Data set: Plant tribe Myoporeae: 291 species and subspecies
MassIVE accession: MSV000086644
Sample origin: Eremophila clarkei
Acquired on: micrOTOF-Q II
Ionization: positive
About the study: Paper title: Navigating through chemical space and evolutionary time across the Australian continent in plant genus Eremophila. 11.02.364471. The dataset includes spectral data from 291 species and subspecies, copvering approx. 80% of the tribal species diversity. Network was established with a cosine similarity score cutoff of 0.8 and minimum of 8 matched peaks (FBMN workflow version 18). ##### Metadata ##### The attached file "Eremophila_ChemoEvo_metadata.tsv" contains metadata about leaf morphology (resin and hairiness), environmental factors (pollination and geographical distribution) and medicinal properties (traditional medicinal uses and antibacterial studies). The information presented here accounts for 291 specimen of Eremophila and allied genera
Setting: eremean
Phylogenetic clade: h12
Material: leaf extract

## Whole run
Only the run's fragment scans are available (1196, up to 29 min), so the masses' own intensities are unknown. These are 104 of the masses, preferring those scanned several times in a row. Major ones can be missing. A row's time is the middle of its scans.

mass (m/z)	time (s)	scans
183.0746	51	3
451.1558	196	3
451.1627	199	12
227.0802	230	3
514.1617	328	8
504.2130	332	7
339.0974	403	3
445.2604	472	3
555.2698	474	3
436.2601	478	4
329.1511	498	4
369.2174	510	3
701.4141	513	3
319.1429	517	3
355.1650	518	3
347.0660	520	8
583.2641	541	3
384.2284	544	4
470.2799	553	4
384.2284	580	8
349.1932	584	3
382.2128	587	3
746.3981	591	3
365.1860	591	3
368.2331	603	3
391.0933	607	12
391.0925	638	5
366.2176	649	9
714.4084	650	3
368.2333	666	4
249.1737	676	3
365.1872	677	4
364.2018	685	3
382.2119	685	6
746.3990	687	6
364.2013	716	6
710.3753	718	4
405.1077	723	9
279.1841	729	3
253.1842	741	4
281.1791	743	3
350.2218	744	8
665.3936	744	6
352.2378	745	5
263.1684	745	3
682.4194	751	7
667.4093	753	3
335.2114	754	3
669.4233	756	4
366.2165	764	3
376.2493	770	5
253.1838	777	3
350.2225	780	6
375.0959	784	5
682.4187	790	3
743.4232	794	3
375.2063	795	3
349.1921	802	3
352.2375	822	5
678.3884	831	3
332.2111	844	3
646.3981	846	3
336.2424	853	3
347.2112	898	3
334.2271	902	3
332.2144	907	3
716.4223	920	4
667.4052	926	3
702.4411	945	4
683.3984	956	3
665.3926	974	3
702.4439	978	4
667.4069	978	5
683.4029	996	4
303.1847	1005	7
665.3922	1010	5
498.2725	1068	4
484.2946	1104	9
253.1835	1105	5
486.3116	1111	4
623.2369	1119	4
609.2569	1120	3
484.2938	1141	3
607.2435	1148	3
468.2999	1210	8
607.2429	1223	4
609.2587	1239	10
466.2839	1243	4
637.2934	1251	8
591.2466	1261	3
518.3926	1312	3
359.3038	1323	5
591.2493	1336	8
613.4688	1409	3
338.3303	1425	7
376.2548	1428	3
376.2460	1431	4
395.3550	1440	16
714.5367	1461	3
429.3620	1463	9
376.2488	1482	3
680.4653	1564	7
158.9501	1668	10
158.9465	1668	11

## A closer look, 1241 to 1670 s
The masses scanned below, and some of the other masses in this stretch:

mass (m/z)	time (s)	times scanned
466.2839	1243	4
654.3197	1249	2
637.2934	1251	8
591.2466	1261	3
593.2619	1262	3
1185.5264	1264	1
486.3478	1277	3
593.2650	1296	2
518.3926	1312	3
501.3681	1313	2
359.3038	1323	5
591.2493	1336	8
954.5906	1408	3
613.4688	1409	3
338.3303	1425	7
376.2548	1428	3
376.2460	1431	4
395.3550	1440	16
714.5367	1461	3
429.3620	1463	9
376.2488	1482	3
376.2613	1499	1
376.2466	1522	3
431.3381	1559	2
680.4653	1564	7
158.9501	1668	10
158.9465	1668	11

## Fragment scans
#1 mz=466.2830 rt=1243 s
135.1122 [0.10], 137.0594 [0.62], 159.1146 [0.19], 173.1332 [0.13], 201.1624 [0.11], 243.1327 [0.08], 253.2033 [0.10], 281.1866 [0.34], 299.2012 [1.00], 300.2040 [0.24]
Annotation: Tentative composition C25H40NO7+.
Fragment ions: 173.1332 C13H17+; 201.1624 C15H21+; 299.2012 C20H27O2+

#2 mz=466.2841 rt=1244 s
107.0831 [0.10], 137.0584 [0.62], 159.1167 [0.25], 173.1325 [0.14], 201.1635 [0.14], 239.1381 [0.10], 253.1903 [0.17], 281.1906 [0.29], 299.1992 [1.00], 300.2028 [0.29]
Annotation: Tentative composition C25H40NO7+.
Fragment ions: 159.1167 C12H15+; 173.1325 C13H17+; 201.1635 C15H21+; 299.1992 C20H27O2+

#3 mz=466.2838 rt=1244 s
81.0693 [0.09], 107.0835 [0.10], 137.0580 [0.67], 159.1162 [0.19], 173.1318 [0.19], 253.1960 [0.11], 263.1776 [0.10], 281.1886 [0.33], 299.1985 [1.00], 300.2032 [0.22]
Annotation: Tentative composition C25H40NO7+.
Fragment ions: 81.0693 C6H9+; 107.0835 C8H11+; 159.1162 C12H15+; 173.1318 C13H17+; 253.1960 C19H25+; 299.1985 C20H27O2+

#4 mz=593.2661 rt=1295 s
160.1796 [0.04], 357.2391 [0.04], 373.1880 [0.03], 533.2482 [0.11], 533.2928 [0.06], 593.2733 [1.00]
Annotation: Tentative composition C32H42NaO9+. A better scan would help confirm this.
Fragment ions: 373.1880 C18H29O8+; 533.2482 C30H38NaO7+; 593.2733 C32H42NaO9+ precursor

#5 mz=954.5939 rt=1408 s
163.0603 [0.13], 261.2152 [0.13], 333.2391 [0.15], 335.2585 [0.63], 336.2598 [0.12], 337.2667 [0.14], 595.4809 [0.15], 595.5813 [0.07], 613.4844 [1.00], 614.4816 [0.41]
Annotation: Tentatively the lipid PI 42:7 (C51H85O13P, [M+NH4]+). A better scan would help confirm this.
Fragment ions: 163.0603 C6H11O5+; 333.2391 C21H33O3+; 335.2585 C21H35O3+; 595.5813 C42H75O+

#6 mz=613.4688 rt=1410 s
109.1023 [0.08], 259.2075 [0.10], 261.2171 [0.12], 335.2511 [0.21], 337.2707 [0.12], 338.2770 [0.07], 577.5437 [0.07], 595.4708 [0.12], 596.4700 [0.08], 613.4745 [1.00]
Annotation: Tentative composition C35H65O8+. A better scan would help confirm this.

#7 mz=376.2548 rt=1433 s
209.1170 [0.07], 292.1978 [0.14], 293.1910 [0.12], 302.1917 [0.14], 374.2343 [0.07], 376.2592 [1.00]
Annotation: Tentative composition C21H34N3O3+. A better scan would help confirm this.

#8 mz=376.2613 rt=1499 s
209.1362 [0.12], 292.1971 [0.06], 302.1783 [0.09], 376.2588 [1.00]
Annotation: Tentative composition C21H34N3O3+.

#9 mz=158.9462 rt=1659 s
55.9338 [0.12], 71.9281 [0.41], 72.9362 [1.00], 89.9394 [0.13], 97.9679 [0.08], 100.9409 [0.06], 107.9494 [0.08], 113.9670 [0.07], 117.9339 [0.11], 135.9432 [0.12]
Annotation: Likely inorganic or metal-containing ion.

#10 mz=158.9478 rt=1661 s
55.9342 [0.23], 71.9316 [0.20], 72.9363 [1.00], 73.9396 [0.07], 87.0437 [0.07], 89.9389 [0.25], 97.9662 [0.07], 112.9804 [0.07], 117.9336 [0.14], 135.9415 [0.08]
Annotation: Likely inorganic or metal-containing ion.

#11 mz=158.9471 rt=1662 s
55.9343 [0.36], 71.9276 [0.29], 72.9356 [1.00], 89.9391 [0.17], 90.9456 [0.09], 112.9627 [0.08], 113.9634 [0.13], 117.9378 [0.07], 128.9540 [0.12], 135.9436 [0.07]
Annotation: Likely inorganic or metal-containing ion.

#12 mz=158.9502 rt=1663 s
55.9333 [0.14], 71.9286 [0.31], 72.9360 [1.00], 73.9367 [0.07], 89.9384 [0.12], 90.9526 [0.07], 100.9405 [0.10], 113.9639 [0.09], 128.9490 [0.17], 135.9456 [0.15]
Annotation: Likely inorganic or metal-containing ion.

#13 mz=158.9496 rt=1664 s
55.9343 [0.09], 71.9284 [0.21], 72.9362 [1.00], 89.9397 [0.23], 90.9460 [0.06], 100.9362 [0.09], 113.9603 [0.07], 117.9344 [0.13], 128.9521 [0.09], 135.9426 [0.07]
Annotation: Likely inorganic or metal-containing ion.

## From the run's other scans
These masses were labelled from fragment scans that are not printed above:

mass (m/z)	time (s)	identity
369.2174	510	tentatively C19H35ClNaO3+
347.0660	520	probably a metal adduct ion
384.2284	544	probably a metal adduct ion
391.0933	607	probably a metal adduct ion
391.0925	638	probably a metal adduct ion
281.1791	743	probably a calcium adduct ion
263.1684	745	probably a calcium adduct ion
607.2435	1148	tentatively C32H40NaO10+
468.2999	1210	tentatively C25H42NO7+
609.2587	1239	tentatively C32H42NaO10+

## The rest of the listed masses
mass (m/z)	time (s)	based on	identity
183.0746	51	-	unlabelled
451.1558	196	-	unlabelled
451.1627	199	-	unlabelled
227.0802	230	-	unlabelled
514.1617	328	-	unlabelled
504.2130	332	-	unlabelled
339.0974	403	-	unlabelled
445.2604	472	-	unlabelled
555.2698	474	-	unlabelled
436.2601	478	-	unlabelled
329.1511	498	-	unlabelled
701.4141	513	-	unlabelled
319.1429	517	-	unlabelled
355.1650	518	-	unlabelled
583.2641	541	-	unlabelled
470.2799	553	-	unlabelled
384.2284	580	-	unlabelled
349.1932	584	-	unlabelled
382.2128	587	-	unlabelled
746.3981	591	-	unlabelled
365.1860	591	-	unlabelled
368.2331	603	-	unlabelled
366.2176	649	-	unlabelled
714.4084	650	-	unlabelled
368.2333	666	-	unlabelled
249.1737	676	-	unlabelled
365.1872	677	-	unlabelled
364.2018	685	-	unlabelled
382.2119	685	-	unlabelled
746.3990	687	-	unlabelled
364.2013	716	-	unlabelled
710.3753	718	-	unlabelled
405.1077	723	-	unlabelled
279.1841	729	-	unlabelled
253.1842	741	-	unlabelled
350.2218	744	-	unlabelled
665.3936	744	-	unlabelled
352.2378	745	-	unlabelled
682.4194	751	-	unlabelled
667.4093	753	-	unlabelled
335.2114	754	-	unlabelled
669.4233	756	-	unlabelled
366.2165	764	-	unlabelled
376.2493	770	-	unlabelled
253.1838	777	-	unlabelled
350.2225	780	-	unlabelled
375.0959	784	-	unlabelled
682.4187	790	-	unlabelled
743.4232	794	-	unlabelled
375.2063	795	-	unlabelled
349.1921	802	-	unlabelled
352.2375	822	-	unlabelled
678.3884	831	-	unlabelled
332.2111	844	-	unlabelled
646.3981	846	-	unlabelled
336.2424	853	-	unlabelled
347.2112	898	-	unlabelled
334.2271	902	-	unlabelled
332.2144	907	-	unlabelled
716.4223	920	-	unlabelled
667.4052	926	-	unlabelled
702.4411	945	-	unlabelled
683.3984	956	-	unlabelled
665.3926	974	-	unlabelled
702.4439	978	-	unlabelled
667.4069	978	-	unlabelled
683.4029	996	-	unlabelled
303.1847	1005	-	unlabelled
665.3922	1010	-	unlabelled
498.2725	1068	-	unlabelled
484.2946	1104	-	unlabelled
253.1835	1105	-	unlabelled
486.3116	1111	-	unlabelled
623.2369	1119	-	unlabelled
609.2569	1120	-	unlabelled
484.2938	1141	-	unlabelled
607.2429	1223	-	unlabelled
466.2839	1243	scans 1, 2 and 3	tentatively C25H40NO7+
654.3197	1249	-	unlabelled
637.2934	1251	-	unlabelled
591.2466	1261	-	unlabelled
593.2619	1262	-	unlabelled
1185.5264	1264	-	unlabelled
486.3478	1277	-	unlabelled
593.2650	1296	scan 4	tentatively C32H42NaO9+
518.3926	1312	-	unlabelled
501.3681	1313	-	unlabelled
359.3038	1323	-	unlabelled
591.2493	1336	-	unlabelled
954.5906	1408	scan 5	tentatively PI 42:7, C51H85O13P [M+NH4]+
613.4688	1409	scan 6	tentatively C35H65O8+
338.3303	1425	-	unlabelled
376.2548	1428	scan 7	tentatively C21H34N3O3+
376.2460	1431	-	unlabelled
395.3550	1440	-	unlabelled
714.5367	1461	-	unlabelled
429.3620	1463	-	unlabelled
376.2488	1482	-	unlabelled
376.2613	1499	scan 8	tentatively C21H34N3O3+
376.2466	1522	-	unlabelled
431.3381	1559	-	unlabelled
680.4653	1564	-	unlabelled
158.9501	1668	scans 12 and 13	probably an inorganic or metal-containing ion
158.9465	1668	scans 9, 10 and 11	probably an inorganic or metal-containing ion